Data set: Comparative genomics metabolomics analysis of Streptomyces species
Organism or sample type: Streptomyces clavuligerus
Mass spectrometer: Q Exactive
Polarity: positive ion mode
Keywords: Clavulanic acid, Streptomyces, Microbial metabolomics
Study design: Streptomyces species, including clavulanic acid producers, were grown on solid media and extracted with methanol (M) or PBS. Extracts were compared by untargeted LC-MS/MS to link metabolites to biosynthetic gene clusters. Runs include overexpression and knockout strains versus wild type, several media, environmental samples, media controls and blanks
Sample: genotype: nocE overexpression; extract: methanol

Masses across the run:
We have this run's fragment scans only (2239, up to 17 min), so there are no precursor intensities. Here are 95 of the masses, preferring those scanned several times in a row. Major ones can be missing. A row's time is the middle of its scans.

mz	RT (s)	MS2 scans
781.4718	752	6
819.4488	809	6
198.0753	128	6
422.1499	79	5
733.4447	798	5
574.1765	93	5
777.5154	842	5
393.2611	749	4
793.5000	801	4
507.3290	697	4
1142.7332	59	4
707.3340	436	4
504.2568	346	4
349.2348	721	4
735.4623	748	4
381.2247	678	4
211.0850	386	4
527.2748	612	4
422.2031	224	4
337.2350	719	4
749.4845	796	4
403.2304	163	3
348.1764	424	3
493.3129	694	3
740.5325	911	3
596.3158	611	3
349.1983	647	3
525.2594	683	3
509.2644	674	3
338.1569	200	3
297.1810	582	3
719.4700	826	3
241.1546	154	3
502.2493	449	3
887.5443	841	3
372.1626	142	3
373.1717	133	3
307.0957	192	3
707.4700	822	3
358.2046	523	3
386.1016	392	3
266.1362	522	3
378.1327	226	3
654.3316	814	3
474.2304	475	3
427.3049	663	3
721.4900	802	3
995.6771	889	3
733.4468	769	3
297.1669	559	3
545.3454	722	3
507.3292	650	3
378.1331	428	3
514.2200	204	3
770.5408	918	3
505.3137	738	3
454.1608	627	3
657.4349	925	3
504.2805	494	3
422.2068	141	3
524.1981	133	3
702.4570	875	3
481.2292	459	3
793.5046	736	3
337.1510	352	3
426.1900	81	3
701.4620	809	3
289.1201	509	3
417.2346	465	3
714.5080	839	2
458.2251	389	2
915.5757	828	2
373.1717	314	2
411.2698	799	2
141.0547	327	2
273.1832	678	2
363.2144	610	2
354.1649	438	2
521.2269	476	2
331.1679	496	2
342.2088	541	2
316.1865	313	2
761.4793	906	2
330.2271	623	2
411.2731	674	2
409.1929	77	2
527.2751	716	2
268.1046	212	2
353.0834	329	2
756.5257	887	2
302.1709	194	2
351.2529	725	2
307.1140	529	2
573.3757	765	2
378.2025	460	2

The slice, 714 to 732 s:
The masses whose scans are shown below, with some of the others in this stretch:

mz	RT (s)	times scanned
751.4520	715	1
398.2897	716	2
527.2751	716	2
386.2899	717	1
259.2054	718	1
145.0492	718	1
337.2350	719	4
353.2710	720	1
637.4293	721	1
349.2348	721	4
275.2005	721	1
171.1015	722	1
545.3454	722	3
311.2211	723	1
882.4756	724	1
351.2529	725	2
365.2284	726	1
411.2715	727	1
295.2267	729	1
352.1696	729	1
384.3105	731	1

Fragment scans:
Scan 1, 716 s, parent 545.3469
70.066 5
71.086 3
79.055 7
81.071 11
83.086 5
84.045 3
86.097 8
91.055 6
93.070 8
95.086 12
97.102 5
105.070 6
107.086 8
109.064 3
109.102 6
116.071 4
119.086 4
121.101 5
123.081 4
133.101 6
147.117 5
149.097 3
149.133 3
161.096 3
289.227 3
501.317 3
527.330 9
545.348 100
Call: Low-mass fragments fit 149.133 C11H17+, 147.117 C11H15+, 133.101 C10H13+, 123.081 C8H11O+, 121.101 C9H13+, 119.086 C9H11+, 116.071 C5H10NO2+, 109.102 C8H13+, 107.086 C8H11+, 105.070 C8H9+, 97.102 C7H13+, 95.086 C7H11+, 93.070 C7H9+, 91.055 C7H7+, 83.086 C6H11+. No formula scored well. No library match.

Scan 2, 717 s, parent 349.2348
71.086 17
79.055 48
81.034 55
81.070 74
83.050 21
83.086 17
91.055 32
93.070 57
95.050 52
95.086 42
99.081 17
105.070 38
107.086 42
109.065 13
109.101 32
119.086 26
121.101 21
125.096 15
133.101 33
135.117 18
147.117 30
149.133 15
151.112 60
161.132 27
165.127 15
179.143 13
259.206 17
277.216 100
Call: Ion formula probably C19H34NaO4+. Another ion of the same compound would help confirm this.
Fragment ions: 71.086 = C5H11+; 79.055 = C6H7+; 81.034 = C5H5O+; 81.070 = C6H9+; 83.050 = C5H7O+; 83.086 = C6H11+; 91.055 = C7H7+; 93.070 = C7H9+; 95.050 = C6H7O+; 95.086 = C7H11+; 99.081 = C6H11O+; 105.070 = C8H9+; 107.086 = C8H11+; 109.065 = C7H9O+; 109.101 = C8H13+; 119.086 = C9H11+; 121.101 = C9H13+; 125.096 = C8H13O+; 133.101 = C10H13+; 135.117 = C10H15+; 147.117 = C11H15+; 149.133 = C11H17+; 151.112 = C10H15O+; 161.132 = C12H17+; 165.127 = C11H17O+; 179.143 = C12H19O+; 259.206 = C18H27O+; 277.216 = C18H29O2+

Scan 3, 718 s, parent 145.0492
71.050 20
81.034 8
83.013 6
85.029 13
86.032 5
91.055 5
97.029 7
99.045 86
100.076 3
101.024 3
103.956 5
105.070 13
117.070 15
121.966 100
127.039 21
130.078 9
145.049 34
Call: Composition C6H9O4+; not identified further. A better scan would help confirm this.
Fragment ions: 71.050 = C4H7O+; 81.034 = C5H5O+; 83.013 = C4H3O2+; 85.029 = C4H5O2+; 97.029 = C5H5O2+; 99.045 = C5H7O2+; 127.039 = C6H7O3+; 145.049 = precursor

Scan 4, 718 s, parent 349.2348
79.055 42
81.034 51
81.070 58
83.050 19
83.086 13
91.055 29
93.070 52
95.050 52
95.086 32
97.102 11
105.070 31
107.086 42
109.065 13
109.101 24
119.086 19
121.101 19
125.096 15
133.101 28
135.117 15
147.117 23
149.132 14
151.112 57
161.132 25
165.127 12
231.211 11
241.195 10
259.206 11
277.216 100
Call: Likely formula C19H34O4 ([M+Na]+, ion C19H34NaO4+). Another ion of the same compound would help confirm this.
Fragment ions: 79.055 = C6H7+; 81.034 = C5H5O+; 81.070 = C6H9+; 83.050 = C5H7O+; 83.086 = C6H11+; 91.055 = C7H7+; 93.070 = C7H9+; 95.050 = C6H7O+; 95.086 = C7H11+; 97.102 = C7H13+; 105.070 = C8H9+; 107.086 = C8H11+; 109.065 = C7H9O+; 109.101 = C8H13+; 119.086 = C9H11+; 121.101 = C9H13+; 125.096 = C8H13O+; 133.101 = C10H13+; 135.117 = C10H15+; 147.117 = C11H15+; 149.132 = C11H17+; 151.112 = C10H15O+; 161.132 = C12H17+; 165.127 = C11H17O+; 231.211 = C17H27+; 241.195 = C18H25+; 259.206 = C18H27O+; 277.216 = C18H29O2+

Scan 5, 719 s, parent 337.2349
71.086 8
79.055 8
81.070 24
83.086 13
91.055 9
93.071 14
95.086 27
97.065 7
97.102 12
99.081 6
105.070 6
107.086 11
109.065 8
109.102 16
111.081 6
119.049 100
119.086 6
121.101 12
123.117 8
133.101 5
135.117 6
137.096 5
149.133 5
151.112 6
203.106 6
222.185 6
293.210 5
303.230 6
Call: Ion formula probably C18H34NaO4+. The call may need more than this one scan.
Fragment ions: 71.086 = C5H11+; 79.055 = C6H7+; 81.070 = C6H9+; 83.086 = C6H11+; 91.055 = C7H7+; 93.071 = C7H9+; 95.086 = C7H11+; 97.065 = C6H9O+; 97.102 = C7H13+; 99.081 = C6H11O+; 105.070 = C8H9+; 107.086 = C8H11+; 109.065 = C7H9O+; 109.102 = C8H13+; 111.081 = C7H11O+; 119.049 = C8H7O+; 119.086 = C9H11+; 121.101 = C9H13+; 123.117 = C9H15+; 133.101 = C10H13+; 135.117 = C10H15+; 137.096 = C9H13O+; 149.133 = C11H17+; 151.112 = C10H15O+

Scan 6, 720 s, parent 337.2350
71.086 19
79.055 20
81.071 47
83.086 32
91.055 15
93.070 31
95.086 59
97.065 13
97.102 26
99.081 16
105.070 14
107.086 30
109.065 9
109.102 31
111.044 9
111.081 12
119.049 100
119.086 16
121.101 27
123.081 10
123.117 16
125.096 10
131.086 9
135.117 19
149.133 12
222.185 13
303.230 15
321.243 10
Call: Ion formula probably C18H34NaO4+. The call may need more than this one scan.
Fragment ions: 71.086 = C5H11+; 79.055 = C6H7+; 81.071 = C6H9+; 83.086 = C6H11+; 91.055 = C7H7+; 93.070 = C7H9+; 95.086 = C7H11+; 97.065 = C6H9O+; 97.102 = C7H13+; 99.081 = C6H11O+; 105.070 = C8H9+; 107.086 = C8H11+; 109.065 = C7H9O+; 109.102 = C8H13+; 111.044 = C6H7O2+; 111.081 = C7H11O+; 119.049 = C8H7O+; 119.086 = C9H11+; 121.101 = C9H13+; 123.081 = C8H11O+; 123.117 = C9H15+; 125.096 = C8H13O+; 131.086 = C10H11+; 135.117 = C10H15+; 149.133 = C11H17+

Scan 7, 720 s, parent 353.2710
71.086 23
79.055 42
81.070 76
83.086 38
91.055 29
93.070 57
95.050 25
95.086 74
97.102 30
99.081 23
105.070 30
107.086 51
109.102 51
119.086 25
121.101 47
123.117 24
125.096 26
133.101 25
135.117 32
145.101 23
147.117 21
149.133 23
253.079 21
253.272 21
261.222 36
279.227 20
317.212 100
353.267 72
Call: Low-mass fragments fit 149.133 C11H17+, 147.117 C11H15+, 145.101 C11H13+, 135.117 C10H15+, 133.101 C10H13+, 125.096 C8H13O+, 123.117 C9H15+, 121.101 C9H13+, 119.086 C9H11+, 109.102 C8H13+, 107.086 C8H11+, 105.070 C8H9+, 99.081 C6H11O+, 97.102 C7H13+, 95.086 C7H11+, 95.050 C6H7O+, 93.070 C7H9+, 91.055 C7H7+, 83.086 C6H11+, 81.070 C6H9+. No formula scored well. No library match.

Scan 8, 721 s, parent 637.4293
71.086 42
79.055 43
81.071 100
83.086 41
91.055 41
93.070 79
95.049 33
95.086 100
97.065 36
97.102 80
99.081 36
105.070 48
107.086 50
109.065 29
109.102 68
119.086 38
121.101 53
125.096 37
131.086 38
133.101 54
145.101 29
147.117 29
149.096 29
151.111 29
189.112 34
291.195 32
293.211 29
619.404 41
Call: Low-mass fragments fit 149.096 C10H13O+, 147.117 C11H15+, 145.101 C11H13+, 133.101 C10H13+, 131.086 C10H11+, 125.096 C8H13O+, 121.101 C9H13+, 119.086 C9H11+, 109.102 C8H13+, 109.065 C7H9O+, 107.086 C8H11+, 105.070 C8H9+, 99.081 C6H11O+, 97.102 C7H13+, 97.065 C6H9O+, 95.086 C7H11+, 95.049 C6H7O+, 93.070 C7H9+, 91.055 C7H7+. No formula scored well. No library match.

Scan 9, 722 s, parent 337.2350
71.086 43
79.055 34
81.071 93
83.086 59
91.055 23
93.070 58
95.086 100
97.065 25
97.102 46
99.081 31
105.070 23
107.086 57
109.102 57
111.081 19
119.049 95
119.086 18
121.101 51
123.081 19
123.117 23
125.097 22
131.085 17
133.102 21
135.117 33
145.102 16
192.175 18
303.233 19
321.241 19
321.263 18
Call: Ion formula probably C18H34NaO4+. The call may need more than this one scan.
Fragment ions: 71.086 = C5H11+; 79.055 = C6H7+; 81.071 = C6H9+; 83.086 = C6H11+; 91.055 = C7H7+; 93.070 = C7H9+; 95.086 = C7H11+; 97.065 = C6H9O+; 97.102 = C7H13+; 99.081 = C6H11O+; 105.070 = C8H9+; 107.086 = C8H11+; 109.102 = C8H13+; 111.081 = C7H11O+; 119.049 = C8H7O+; 119.086 = C9H11+; 121.101 = C9H13+; 123.081 = C8H11O+; 123.117 = C9H15+; 125.097 = C8H13O+; 131.085 = C10H11+; 133.102 = C10H13+; 135.117 = C10H15+; 145.102 = C11H13+

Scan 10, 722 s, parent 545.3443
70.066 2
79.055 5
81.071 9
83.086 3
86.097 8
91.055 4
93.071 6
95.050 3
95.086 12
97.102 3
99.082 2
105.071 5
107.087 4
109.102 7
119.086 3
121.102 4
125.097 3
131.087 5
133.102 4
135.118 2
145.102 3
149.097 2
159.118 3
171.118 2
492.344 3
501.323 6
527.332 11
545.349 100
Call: Low-mass fragments fit 149.097 C10H13O+, 109.102 C8H13+, 95.086 C7H11+, 86.097 C5H12N+. No formula scored well. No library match.

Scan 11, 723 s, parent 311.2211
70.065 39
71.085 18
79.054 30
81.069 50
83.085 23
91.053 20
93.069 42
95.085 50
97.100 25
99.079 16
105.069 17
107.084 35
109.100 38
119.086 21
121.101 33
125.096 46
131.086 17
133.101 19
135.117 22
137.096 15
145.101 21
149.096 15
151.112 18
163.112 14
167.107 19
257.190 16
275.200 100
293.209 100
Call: Neutral losses: 2 H2O to 275.200, 3 H2O to 257.190. Low-mass fragments fit 163.112 C11H15O+, 151.112 C10H15O+, 149.096 C10H13O+, 137.096 C9H13O+, 135.117 C10H15+, 133.101 C10H13+, 125.096 C8H13O+, 121.101 C9H13+, 119.086 C9H11+. No formula scored well. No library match.

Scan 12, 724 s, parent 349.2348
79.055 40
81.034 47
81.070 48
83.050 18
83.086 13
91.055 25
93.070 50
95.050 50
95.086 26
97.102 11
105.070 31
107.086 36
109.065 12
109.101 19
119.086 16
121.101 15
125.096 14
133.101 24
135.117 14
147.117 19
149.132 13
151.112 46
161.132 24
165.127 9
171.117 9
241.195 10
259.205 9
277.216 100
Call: Likely formula C19H34O4 ([M+Na]+, ion C19H34NaO4+). Class: Fatty Acyls. Another ion of the same compound would help confirm this.
Fragment ions: 79.055 = C6H7+; 81.034 = C5H5O+; 81.070 = C6H9+; 83.050 = C5H7O+; 83.086 = C6H11+; 91.055 = C7H7+; 93.070 = C7H9+; 95.050 = C6H7O+; 95.086 = C7H11+; 97.102 = C7H13+; 105.070 = C8H9+; 107.086 = C8H11+; 109.065 = C7H9O+; 109.101 = C8H13+; 119.086 = C9H11+; 121.101 = C9H13+; 125.096 = C8H13O+; 133.101 = C10H13+; 135.117 = C10H15+; 147.117 = C11H15+; 149.132 = C11H17+; 151.112 = C10H15O+; 161.132 = C12H17+; 165.127 = C11H17O+; 171.117 = C13H15+; 241.195 = C18H25+; 259.205 = C18H27O+; 277.216 = C18H29O2+

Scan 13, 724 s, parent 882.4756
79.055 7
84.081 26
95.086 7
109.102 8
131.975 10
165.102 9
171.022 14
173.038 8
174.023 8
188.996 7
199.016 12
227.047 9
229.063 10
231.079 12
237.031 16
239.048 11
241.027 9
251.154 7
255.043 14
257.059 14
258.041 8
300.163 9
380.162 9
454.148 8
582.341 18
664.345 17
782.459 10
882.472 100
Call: Low-mass fragments fit 165.102 C9H13N2O+, 109.102 C8H13+, 84.081 C5H10N+, 79.055 C6H7+. No formula scored well. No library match.

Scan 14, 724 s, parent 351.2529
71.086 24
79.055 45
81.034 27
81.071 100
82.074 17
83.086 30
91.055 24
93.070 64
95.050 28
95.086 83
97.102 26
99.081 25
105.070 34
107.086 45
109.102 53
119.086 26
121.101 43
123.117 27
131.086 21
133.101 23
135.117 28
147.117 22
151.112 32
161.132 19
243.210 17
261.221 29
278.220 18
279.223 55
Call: A weak lead: MG 18:3;O, C21H36O5, [M+H-H2O]+.
Fragment ions: 71.086 = C5H11+; 79.055 = C6H7+; 81.034 = C5H5O+; 81.071 = C6H9+; 83.086 = C6H11+; 91.055 = C7H7+; 93.070 = C7H9+; 95.050 = C6H7O+; 95.086 = C7H11+; 97.102 = C7H13+; 99.081 = C6H11O+; 105.070 = C8H9+; 107.086 = C8H11+; 109.102 = C8H13+; 119.086 = C9H11+; 121.101 = C9H13+; 123.117 = C9H15+; 131.086 = C10H11+; 133.101 = C10H13+; 135.117 = C10H15+; 147.117 = C11H15+; 151.112 = C10H15O+; 161.132 = C12H17+; 261.221 = C18H29O+

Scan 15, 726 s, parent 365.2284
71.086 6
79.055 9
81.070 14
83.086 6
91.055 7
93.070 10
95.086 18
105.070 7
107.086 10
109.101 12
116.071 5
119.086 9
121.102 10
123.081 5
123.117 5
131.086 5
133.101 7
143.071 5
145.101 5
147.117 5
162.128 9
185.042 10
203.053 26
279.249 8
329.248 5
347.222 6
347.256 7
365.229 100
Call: Low-mass fragments fit 162.128 C11H16N+, 147.117 C11H15+, 145.101 C11H13+, 143.071 C7H11O3+, 133.101 C10H13+, 131.086 C10H11+, 123.117 C9H15+, 123.081 C8H11O+, 121.102 C9H13+, 119.086 C9H11+, 116.071 C5H10NO2+, 109.101 C8H13+, 107.086 C8H11+, 105.070 C8H9+, 95.086 C7H11+, 93.070 C7H9+, 91.055 C7H7+, 81.070 C6H9+, 71.086 C5H11+. No formula scored well. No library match.

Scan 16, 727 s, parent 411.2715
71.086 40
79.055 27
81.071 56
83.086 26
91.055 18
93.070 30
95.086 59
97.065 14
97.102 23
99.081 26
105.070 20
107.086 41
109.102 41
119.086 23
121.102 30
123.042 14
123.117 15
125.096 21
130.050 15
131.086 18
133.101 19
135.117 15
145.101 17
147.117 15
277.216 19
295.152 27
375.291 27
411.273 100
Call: Low-mass fragments fit 147.117 C11H15+, 145.101 C11H13+, 135.117 C10H15+, 133.101 C10H13+, 131.086 C10H11+, 130.050 C5H8NO3+, 125.096 C8H13O+, 123.117 C9H15+, 121.102 C9H13+, 119.086 C9H11+, 109.102 C8H13+, 107.086 C8H11+, 105.070 C8H9+, 99.081 C6H11O+, 97.102 C7H13+, 97.065 C6H9O+, 95.086 C7H11+, 93.070 C7H9+, 91.055 C7H7+. No formula scored well. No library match.

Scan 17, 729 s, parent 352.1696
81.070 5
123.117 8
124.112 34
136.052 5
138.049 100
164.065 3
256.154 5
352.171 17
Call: Low-mass fragments fit 124.112 C8H14N+, 123.117 C9H15+, 81.070 C6H9+. No formula scored well. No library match.

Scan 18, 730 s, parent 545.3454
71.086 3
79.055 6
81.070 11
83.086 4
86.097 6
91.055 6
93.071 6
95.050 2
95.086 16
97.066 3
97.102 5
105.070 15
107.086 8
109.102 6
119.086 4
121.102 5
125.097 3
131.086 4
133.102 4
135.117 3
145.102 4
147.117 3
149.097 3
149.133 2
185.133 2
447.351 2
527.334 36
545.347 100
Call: Low-mass fragments fit 147.117 C11H15+, 145.102 C11H13+, 135.117 C10H15+, 133.102 C10H13+, 131.086 C10H11+, 125.097 C8H13O+, 107.086 C8H11+, 105.070 C8H9+, 95.086 C7H11+, 81.070 C6H9+. No formula scored well. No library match.

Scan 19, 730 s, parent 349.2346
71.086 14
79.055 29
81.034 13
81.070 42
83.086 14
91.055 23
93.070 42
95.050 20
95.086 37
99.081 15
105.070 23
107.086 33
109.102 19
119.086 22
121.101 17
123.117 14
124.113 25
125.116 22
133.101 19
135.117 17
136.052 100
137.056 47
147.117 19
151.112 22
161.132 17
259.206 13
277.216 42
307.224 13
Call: Ion formula probably C19H34NaO4+. Another ion of the same compound would help confirm this.
Fragment ions: 71.086 = C5H11+; 79.055 = C6H7+; 81.034 = C5H5O+; 81.070 = C6H9+; 83.086 = C6H11+; 91.055 = C7H7+; 93.070 = C7H9+; 95.050 = C6H7O+; 95.086 = C7H11+; 99.081 = C6H11O+; 105.070 = C8H9+; 107.086 = C8H11+; 109.102 = C8H13+; 119.086 = C9H11+; 121.101 = C9H13+; 123.117 = C9H15+; 133.101 = C10H13+; 135.117 = C10H15+; 136.052 = C8H8O2+•; 147.117 = C11H15+; 151.112 = C10H15O+; 161.132 = C12H17+; 259.206 = C18H27O+; 277.216 = C18H29O2+; 307.224 = C17H32NaO3+

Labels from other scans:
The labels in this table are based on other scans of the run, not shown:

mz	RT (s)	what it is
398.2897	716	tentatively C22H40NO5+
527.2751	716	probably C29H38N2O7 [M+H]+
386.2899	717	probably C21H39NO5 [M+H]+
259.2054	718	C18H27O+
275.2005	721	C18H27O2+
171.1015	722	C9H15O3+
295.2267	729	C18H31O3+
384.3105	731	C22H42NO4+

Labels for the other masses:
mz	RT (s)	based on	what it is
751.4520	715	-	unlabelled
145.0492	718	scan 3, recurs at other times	probably C6H9O4+ (perhaps background, or a peak's tail)
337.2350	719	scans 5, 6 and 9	tentatively C18H34NaO4+
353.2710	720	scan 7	unlabelled
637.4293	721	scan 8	unlabelled
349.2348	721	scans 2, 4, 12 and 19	probably C19H34O4 [M+Na]+
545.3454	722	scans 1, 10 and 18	unlabelled
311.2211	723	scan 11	unlabelled
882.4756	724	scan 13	unlabelled
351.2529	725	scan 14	tentatively MG 18:3;O, C21H36O5 [M+H-H2O]+
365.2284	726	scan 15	unlabelled
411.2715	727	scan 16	unlabelled
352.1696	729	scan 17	unlabelled